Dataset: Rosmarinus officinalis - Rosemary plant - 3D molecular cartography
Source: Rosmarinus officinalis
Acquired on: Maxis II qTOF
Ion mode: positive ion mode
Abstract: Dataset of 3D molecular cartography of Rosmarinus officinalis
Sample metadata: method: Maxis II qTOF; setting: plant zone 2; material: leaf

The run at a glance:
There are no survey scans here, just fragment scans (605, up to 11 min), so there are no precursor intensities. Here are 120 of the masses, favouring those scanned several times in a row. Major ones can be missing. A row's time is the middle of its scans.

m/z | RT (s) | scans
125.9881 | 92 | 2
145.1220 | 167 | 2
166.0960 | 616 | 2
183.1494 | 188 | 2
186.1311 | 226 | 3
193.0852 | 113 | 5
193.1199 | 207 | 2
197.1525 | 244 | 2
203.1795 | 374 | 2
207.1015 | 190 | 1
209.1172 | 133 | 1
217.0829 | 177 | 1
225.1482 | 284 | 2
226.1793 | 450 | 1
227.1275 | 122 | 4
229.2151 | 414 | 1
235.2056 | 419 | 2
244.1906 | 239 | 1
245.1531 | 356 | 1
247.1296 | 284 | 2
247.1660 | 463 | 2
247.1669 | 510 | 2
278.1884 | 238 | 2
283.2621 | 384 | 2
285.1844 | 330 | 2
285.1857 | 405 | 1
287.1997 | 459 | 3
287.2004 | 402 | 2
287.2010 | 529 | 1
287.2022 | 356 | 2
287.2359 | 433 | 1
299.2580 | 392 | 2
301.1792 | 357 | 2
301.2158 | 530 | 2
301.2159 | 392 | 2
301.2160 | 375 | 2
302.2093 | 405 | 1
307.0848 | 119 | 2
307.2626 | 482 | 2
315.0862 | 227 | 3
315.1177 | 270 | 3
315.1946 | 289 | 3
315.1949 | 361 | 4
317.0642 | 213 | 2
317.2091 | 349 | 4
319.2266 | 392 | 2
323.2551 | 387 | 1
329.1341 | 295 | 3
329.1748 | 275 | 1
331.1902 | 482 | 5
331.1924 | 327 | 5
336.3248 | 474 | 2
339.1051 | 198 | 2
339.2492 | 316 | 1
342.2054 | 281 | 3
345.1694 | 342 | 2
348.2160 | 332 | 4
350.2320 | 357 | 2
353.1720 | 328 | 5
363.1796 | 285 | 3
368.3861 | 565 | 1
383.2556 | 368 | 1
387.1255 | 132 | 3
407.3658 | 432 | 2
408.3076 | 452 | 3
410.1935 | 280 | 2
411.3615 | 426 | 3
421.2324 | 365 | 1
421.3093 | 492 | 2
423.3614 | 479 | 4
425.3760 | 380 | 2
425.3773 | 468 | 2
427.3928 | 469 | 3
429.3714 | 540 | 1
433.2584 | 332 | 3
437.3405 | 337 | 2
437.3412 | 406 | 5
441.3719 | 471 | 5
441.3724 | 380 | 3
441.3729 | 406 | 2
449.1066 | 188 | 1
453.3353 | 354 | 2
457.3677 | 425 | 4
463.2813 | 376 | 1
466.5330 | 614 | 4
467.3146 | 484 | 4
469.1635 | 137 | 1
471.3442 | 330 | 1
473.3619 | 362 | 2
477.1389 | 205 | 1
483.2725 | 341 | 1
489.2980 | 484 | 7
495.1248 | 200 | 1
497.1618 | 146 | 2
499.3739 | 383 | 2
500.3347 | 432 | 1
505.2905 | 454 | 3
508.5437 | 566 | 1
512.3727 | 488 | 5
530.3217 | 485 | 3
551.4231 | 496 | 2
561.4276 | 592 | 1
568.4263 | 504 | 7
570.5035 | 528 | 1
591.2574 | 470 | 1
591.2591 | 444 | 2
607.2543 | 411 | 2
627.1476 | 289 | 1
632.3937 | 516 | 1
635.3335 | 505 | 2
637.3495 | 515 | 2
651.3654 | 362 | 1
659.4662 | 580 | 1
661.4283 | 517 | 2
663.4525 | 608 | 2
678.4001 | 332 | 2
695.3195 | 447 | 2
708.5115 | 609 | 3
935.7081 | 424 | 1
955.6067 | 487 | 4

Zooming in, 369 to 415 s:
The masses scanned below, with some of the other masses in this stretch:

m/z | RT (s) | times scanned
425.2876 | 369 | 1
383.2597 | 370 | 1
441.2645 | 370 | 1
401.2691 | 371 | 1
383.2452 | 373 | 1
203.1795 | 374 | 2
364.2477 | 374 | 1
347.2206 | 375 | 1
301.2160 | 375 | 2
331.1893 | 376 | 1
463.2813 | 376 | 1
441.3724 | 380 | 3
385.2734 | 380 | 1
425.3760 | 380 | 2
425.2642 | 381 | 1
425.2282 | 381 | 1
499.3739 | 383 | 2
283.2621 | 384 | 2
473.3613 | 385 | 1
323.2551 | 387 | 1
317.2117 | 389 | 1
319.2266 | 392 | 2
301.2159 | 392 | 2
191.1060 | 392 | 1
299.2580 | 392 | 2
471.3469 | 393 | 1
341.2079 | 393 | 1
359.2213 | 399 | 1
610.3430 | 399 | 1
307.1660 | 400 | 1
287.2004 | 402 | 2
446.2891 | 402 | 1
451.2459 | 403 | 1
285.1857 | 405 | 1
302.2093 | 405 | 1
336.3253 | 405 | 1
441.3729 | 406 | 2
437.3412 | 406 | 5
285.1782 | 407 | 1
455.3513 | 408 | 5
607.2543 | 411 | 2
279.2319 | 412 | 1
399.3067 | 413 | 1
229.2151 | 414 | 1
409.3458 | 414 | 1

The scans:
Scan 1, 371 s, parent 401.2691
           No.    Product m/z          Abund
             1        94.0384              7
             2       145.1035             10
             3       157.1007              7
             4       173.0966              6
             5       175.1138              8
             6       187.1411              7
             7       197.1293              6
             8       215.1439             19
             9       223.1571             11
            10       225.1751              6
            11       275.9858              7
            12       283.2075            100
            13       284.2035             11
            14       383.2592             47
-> Composition C25H37O4+; not identified further.
Peaks: 383.2592 C25H35O3+ (loss of H2O); 283.2075 C20H27O+ (loss of C5H10O3); 215.1439 C15H19O+ (loss of C10H18O3); 173.0966 C12H13O+; 157.1007 C12H13+

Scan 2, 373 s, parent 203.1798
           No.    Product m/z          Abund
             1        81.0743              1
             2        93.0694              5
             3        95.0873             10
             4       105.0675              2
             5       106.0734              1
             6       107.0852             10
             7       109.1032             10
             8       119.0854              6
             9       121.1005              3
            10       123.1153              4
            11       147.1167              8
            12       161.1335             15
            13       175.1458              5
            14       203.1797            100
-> Likely formula C15H24O ([M+H-H2O]+, ion C15H23+). This scan alone may not settle the call.
Peaks: 203.1797 C15H23+ precursor; 161.1335 C12H17+ (loss of C3H6); 147.1167 C11H15+ (loss of C4H8); 123.1153 C9H15+ (loss of C6H8); 121.1005 C9H13+ (loss of C6H10); 119.0854 C9H11+ (loss of C6H12); 107.0852 C8H11+ (loss of C7H12); 93.0694 C7H9+ (loss of C8H14)

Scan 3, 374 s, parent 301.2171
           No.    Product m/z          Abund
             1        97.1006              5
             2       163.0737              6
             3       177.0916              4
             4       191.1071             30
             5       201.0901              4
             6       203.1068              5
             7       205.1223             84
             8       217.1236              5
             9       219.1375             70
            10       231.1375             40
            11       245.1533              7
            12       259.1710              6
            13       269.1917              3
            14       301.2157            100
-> Composition C20H29O2+; not identified further.
Peaks: 301.2157 C20H29O2+ precursor; 269.1917 C19H25O+ (loss of CH4O); 259.1710 C17H23O2+ (loss of C3H6); 245.1533 C16H21O2+ (loss of C4H8); 231.1375 C15H19O2+ (loss of C5H10); 219.1375 C14H19O2+ (loss of C6H10); 217.1236 C14H17O2+ (loss of C6H12); 205.1223 C13H17O2+ (loss of C7H12); 203.1068 C13H15O2+ (loss of C7H14); 201.0901 C13H13O2+ (loss of C7H16); 191.1071 C12H15O2+ (loss of C8H14); 177.0916 C11H13O2+ (loss of C9H16); 97.1006 C7H13+
Ranked candidates for C20H28O2 [M+H]+: C=C(C)c1cc2c(c(OC)c1O)C1(C)CCCC(C)(C)C1C2 9%; COc1c(C(C)C)cc2c(c1O)C1=C(CC2)C(C)(C)CCC1 (in silico) 3%; not listed 88%

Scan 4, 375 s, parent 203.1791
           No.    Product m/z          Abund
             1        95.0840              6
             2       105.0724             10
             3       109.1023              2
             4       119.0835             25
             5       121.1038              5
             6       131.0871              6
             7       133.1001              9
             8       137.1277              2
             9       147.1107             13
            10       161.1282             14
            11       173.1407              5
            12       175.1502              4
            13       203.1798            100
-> Composition C15H23+; not identified further.

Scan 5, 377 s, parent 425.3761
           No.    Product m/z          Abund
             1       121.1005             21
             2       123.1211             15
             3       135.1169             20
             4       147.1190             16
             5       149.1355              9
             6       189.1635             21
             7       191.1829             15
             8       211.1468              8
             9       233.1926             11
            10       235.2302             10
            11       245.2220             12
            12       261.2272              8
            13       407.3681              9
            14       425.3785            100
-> Composition C30H49O+; not identified further.

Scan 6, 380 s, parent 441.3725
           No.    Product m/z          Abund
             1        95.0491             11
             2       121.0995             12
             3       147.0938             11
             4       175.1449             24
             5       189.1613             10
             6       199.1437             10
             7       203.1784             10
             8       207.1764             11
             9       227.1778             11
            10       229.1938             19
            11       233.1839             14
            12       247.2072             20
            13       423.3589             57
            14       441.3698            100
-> Best ion formula, uncertain: C30H49O2+.
Peaks: 441.3698 C30H49O2+ precursor; 423.3589 C30H47O+ (loss of H2O); 247.2072 C17H27O+ (loss of C13H22O); 229.1938 C17H25+; 227.1778 C17H23+; 203.1784 C15H23+; 95.0491 C6H7O+

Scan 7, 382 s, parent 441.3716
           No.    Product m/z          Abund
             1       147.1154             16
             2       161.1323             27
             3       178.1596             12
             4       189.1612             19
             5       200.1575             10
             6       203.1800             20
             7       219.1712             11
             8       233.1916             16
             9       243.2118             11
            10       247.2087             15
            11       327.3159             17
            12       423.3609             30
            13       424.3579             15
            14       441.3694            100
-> Composition C30H49O2+; not identified further.

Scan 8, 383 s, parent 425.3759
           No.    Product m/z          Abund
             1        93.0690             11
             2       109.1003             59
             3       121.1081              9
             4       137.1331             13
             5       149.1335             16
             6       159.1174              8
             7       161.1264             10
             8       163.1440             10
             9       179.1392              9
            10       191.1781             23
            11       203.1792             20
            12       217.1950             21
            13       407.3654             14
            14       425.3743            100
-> Composition C30H49O+; not identified further.
Peaks: 425.3743 C30H49O+ precursor; 407.3654 C30H47+ (loss of H2O); 217.1950 C16H25+; 203.1792 C15H23+; 191.1781 C14H23+; 159.1174 C12H15+; 149.1335 C11H17+; 137.1331 C10H17+; 109.1003 C8H13+; 93.0690 C7H9+
Ranked candidates for C30H52O3 [M+H-2H2O]+: Protopanaxadiol, CC(C)=CCCC(C)(O)C1CCC2(C)C1C(O)CC1C3(C)CCC(O)C(C)(C)C3CCC12C 11%; not listed 89%

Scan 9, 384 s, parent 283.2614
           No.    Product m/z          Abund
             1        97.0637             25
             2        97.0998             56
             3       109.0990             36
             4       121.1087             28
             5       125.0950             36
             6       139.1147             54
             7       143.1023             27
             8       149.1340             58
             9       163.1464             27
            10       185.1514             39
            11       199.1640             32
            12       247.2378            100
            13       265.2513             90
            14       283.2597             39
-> Composition C18H35O2+; not identified further. This scan alone may not settle the call. Some main peaks are unassigned, so the spectrum may be mixed.

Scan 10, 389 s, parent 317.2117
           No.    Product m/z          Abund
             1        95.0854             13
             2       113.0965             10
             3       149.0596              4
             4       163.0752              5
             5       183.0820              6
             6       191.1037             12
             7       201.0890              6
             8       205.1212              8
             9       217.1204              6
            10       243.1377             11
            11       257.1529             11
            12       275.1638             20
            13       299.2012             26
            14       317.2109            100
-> Composition C20H29O3+; not identified further.
Peaks: 317.2109 C20H29O3+ precursor; 299.2012 C20H27O2+ (loss of H2O); 275.1638 C17H23O3+ (loss of C3H6); 257.1529 C17H21O2+ (loss of C3H8O); 243.1377 C16H19O2+ (loss of C4H10O); 217.1204 C14H17O2+ (loss of C6H12O); 205.1212 C13H17O2+ (loss of C7H12O); 163.0752 C10H11O2+ (loss of C10H18O); 149.0596 C9H9O2+ (loss of C11H20O); 113.0965 C7H13O+; 95.0854 C7H11+

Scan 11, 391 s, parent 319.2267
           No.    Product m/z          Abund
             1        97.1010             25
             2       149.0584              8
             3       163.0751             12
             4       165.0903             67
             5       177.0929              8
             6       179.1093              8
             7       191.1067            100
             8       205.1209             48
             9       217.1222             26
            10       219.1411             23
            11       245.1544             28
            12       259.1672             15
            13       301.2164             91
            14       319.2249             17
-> Composition C20H31O3+; not identified further.
Peaks: 319.2249 C20H31O3+ precursor; 301.2164 C20H29O2+ (loss of H2O); 259.1672 C17H23O2+ (loss of C3H8O); 245.1544 C16H21O2+ (loss of C4H10O); 217.1222 C14H17O2+ (loss of C6H14O); 205.1209 C13H17O2+ (loss of C7H14O); 191.1067 C12H15O2+ (loss of C8H16O); 165.0903 C10H13O2+ (loss of C10H18O); 163.0751 C10H11O2+ (loss of C10H20O); 149.0584 C9H9O2+ (loss of C11H22O); 97.1010 C7H13+

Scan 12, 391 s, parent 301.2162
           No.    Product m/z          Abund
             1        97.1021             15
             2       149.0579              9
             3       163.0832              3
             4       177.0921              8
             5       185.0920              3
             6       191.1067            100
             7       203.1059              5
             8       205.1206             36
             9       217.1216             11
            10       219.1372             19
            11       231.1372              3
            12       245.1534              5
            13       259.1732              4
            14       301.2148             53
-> Composition C20H29O2+; not identified further.
Peaks: 301.2148 C20H29O2+ precursor; 245.1534 C16H21O2+ (loss of C4H8); 219.1372 C14H19O2+ (loss of C6H10); 217.1216 C14H17O2+ (loss of C6H12); 205.1206 C13H17O2+ (loss of C7H12); 203.1059 C13H15O2+ (loss of C7H14); 191.1067 C12H15O2+ (loss of C8H14); 177.0921 C11H13O2+ (loss of C9H16); 97.1021 C7H13+
Ranked candidates for C20H28O2 [M+H]+: Sugiol, CC(C)c1cc2c(cc1O)C1(C)CCCC(C)(C)C1CC2=O 8%; CC(C)C1=CC2=C(C(=O)C1=O)C1(C)CCCC(C)(C)C1CC2 4%; not listed 88%

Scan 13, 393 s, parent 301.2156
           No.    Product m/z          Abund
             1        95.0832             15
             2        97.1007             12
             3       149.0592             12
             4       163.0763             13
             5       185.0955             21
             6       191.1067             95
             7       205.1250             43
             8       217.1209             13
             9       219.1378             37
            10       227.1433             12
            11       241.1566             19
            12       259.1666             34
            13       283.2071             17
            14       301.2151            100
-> Composition C20H29O2+; not identified further.
Peaks: 301.2151 C20H29O2+ precursor; 283.2071 C20H27O+ (loss of H2O); 241.1566 C17H21O+ (loss of C3H8O); 227.1433 C16H19O+ (loss of C4H10O); 219.1378 C14H19O2+ (loss of C6H10); 217.1209 C14H17O2+ (loss of C6H12); 191.1067 C12H15O2+ (loss of C8H14); 185.0955 C13H13O+ (loss of C7H16O); 163.0763 C10H11O2+ (loss of C10H18); 149.0592 C9H9O2+ (loss of C11H20); 97.1007 C7H13+
Ranked candidates for C20H28O2 [M+H]+: Sugiol, CC(C)c1cc2c(cc1O)C1(C)CCCC(C)(C)C1CC2=O 8%; CC(C)C1=CC2=C(C(=O)C1=O)C1(C)CCCC(C)(C)C1CC2 4%; not listed 88%

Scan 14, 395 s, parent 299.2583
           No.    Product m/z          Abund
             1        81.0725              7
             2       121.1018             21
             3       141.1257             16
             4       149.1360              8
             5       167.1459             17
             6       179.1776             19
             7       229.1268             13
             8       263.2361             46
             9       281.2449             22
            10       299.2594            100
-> Likely formula C18H34O3 ([M+H]+, ion C18H35O3+).
Peaks: 299.2594 C18H35O3+ precursor; 281.2449 C18H33O2+ (loss of H2O); 263.2361 C18H31O+ (loss of 2 H2O); 179.1776 C13H23+ (loss of C5H12O3); 121.1018 C9H13+

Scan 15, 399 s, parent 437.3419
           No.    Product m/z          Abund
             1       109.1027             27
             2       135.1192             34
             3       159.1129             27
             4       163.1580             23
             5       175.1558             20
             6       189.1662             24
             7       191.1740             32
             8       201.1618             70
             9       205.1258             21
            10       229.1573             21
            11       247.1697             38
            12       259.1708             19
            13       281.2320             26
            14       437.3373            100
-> Composition C30H45O2+; not identified further. Some main peaks are unassigned, so the spectrum may be mixed.

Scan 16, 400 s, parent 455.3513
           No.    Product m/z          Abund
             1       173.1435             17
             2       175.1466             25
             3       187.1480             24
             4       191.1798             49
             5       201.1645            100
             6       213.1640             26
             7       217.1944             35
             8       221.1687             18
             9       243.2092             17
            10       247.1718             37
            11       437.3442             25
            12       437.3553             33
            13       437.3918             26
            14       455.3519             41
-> Composition C30H47O3+; not identified further.
Peaks: 455.3519 C30H47O3+ precursor; 437.3442 C30H45O2+ (loss of H2O); 243.2092 C18H27+; 217.1944 C16H25+; 213.1640 C16H21+; 201.1645 C15H21+; 191.1798 C14H23+; 187.1480 C14H19+; 175.1466 C13H19+
Ranked candidates for C30H46O3 [M+H]+: Abruslactone A, CC12CC(OC1=O)C1(C)CCC3(C)C(=CCC4C5(C)CCC(O)C(C)(C)C5CCC43C)C1C2 25%; 3-Hydroxy-11-ursen-28,13-olide, CC1CCC23CCC4(C)C5(C)CCC6C(C)(C)C(O)CCC6(C)C5C=CC4(OC2=O)C3C1C 10%; 3alpha-hydroxyolean-11-en-28,13beta-olide, CC1(C)CCC23CCC4(C)C5(C)CCC6C(C)(C)C(O)CCC6(C)C5C=CC4(OC2=O)C3C1 8%; Randialic acid B, CC1=C2C3=CCC4C5(C)CCC(O)C(C)(C)C5CCC4(C)C3(C)CCC2(C(=O)O)CCC1C 7%; CC1(C)CCC23CCC4(C)C(=CCC5C6(C)CCC(O)C(C)(C)C6CCC54C)C2C1OC3=O 5%; not listed 45%

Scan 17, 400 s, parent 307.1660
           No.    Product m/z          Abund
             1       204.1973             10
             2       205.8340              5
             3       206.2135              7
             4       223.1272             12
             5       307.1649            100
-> Composition C19H24NaO2+; not identified further. This ion alone may not settle the call.

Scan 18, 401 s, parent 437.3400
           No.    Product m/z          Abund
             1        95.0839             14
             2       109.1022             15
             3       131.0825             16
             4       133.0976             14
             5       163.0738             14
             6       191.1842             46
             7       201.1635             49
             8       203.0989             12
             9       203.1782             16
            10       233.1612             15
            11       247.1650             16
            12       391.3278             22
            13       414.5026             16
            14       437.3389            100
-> Composition C30H45O2+; not identified further.

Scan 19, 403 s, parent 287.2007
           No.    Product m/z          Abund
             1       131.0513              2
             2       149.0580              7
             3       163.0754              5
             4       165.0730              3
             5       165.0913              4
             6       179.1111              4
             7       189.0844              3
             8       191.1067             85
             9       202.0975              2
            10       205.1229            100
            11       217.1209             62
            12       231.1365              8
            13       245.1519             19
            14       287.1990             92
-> Composition C19H27O2+; not identified further. Class: Prenol lipids.
Peaks: 287.1990 C19H27O2+ precursor; 245.1519 C16H21O2+ (loss of C3H6); 231.1365 C15H19O2+ (loss of C4H8); 217.1209 C14H17O2+ (loss of C5H10); 205.1229 C13H17O2+ (loss of C6H10); 191.1067 C12H15O2+ (loss of C7H12); 163.0754 C10H11O2+ (loss of C9H16)

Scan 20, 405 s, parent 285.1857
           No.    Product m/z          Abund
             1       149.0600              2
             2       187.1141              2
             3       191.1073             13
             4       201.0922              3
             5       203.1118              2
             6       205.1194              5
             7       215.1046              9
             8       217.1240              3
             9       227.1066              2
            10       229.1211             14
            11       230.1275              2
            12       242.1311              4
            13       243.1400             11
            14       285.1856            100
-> Composition C19H25O2+; not identified further.
Peaks: 285.1856 C19H25O2+ precursor; 229.1211 C15H17O2+ (loss of C4H8); 227.1066 C15H15O2+ (loss of C4H10); 215.1046 C14H15O2+ (loss of C5H10); 201.0922 C13H13O2+ (loss of C6H12); 191.1073 C12H15O2+ (loss of C7H10); 149.0600 C9H9O2+ (loss of C10H16)
Ranked candidates for C19H24O2 [M+H]+: CC(C)C1=CC2=C(C(=O)C1=O)C1(C)CCCC(C)(C)C1=C2 8%; CC(C)c1cc2c3c4c(oc3c1O)CCC(C)(C)C4CC2 4%; not listed 88%

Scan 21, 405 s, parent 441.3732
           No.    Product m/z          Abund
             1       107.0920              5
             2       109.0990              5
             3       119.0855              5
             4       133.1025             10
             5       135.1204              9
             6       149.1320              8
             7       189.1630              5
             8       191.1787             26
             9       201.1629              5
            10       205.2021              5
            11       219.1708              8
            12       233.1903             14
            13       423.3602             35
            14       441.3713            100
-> Composition C30H49O2+; not identified further.
Peaks: 441.3713 C30H49O2+ precursor; 423.3602 C30H47O+ (loss of H2O); 233.1903 C16H25O+; 201.1629 C15H21+; 191.1787 C14H23+; 189.1630 C14H21+; 149.1320 C11H17+; 119.0855 C9H11+

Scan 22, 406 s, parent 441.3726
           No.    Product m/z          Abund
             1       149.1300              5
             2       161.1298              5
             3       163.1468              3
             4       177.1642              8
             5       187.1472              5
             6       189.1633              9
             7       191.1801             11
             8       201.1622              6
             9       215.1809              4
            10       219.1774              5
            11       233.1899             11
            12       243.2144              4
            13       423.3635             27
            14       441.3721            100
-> Composition C30H49O2+; not identified further.
Peaks: 441.3721 C30H49O2+ precursor; 423.3635 C30H47O+ (loss of H2O); 233.1899 C16H25O+; 215.1809 C16H23+; 201.1622 C15H21+; 191.1801 C14H23+; 189.1633 C14H21+; 187.1472 C14H19+; 177.1642 C13H21+; 163.1468 C12H19+
Ranked candidates for C30H48O2 [M+H]+: allobetulone, CC1(C)CCC23CCC4(C)C(CCC5C6(C)CCC(=O)C(C)(C)C6CCC54C)C2C1OC3 7%; Soyaspongenol C, CC1(C)C=CC2(C)CCC3(C)C(=CCC4C5(C)CCC(O)C(C)(CO)C5CCC43C)C2C1 5%; 22-Hydoxy-2-hopen-1-one, CC(C)(O)C1CCC2(C)C1CCC1(C)C2CCC2C3(C)C(=O)C=CC(C)(C)C3CCC21C 5%; Betulinaldehyde, C=C(C)C1CCC2(C=O)CCC3(C)C(CCC4C5(C)CCC(O)C(C)(C)C5CCC43C)C12 5%; C=C(C)C1CCC2(C)CCC3(C)C(CCC4C5(C)CC(O)C(=O)C(C)(C)C5CCC43C)C12 3%; not listed 75%

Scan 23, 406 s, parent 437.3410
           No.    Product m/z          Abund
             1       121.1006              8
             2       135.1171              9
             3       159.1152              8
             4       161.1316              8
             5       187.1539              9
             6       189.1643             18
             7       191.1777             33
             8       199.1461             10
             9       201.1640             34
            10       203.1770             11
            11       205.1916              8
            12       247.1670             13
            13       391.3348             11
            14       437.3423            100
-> Composition C30H45O2+; not identified further.
Peaks: 437.3423 C30H45O2+ precursor; 391.3348 C29H43+ (loss of CH2O2); 247.1670 C16H23O2+ (loss of C14H22); 201.1640 C15H21+; 199.1461 C15H19+; 191.1777 C14H23+; 189.1643 C14H21+; 161.1316 C12H17+; 135.1171 C10H15+; 121.1006 C9H13+

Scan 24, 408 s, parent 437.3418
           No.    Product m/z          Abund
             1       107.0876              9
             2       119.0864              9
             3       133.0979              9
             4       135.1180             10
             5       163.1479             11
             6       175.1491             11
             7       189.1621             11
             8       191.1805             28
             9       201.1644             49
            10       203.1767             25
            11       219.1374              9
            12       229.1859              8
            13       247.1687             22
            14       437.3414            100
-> Composition C30H45O2+; not identified further. Class: Prenol lipids.
Peaks: 437.3414 C30H45O2+ precursor; 247.1687 C16H23O2+ (loss of C14H22); 219.1374 C14H19O2+; 201.1644 C15H21+; 191.1805 C14H23+; 189.1621 C14H21+; 175.1491 C13H19+; 163.1479 C12H19+; 135.1180 C10H15+; 119.0864 C9H11+

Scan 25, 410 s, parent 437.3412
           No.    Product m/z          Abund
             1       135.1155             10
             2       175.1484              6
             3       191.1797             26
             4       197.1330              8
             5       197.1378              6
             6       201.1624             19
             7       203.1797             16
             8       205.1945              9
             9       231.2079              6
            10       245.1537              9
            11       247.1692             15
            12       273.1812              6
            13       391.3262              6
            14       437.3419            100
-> Composition C30H45O2+; not identified further. Class: Prenol lipids.
Peaks: 437.3419 C30H45O2+ precursor; 247.1692 C16H23O2+ (loss of C14H22); 245.1537 C16H21O2+ (loss of C14H24); 205.1945 C15H25+; 203.1797 C15H23+; 201.1624 C15H21+; 197.1330 C15H17+; 191.1797 C14H23+; 175.1484 C13H19+; 135.1155 C10H15+

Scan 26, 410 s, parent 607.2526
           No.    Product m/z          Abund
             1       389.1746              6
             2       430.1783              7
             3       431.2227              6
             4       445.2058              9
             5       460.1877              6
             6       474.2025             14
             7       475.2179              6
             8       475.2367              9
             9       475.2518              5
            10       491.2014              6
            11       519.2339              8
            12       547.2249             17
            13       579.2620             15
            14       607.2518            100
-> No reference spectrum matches. Formula: undetermined. Losses from the precursor: C6H8O6 to 431.2227.

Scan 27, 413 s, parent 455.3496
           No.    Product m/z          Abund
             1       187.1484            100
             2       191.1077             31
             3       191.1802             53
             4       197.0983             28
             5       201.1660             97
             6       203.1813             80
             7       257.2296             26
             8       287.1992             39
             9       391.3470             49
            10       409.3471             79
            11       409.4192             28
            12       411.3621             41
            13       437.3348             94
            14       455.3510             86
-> Composition C30H47O3+; not identified further.

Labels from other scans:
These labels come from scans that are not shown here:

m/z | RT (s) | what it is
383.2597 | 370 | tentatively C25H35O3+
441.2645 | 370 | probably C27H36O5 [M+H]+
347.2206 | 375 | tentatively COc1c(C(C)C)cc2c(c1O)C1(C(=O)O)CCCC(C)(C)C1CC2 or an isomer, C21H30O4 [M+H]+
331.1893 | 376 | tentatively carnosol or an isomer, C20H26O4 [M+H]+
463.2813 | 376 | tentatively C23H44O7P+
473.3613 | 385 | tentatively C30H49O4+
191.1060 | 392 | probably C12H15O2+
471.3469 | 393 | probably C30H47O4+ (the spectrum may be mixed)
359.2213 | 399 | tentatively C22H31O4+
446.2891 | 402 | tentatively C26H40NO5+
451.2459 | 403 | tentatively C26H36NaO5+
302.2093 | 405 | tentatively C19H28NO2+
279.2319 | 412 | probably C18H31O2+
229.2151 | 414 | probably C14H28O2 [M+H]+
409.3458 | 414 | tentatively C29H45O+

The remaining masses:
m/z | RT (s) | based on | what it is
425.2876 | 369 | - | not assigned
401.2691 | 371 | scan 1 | C25H37O4+
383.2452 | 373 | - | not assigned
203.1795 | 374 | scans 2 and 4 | probably C15H24O [M+H-H2O]+
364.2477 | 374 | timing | probably [M+NH4]+ of the molecule that gives 347.2206 (C21H30O4)
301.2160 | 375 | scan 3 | C20H29O2+
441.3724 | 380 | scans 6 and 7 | tentatively C30H49O2+
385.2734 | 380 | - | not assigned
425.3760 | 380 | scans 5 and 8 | probably C30H49O+
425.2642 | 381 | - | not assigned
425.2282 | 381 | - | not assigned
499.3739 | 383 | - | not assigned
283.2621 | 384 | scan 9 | probably C18H35O2+ (the spectrum may be mixed)
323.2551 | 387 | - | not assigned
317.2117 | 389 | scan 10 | C20H29O3+
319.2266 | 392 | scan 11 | C20H31O3+
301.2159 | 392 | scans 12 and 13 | C20H29O2+
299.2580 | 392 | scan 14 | probably C18H34O3 [M+H]+
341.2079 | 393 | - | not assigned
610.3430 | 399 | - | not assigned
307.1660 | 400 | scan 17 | probably C19H24NaO2+
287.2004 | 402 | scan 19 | C19H27O2+
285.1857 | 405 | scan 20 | C19H25O2+
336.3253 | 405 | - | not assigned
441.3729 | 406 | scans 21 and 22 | C30H49O2+
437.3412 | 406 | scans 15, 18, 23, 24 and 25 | probably C30H45O2+ (the spectrum may be mixed)
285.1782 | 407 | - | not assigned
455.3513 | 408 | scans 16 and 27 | C30H47O3+
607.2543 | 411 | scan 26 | not assigned
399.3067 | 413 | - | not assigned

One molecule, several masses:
- At 375 s, 2 masses probably come from one molecule, tentatively COc1c(C(C)C)cc2c(c1O)C1(C(=O)O)CCCC(C)(C)C1CC2 or an isomer (C21H30O4): 347.2206 [M+H]+ and 364.2477 [M+NH4]+.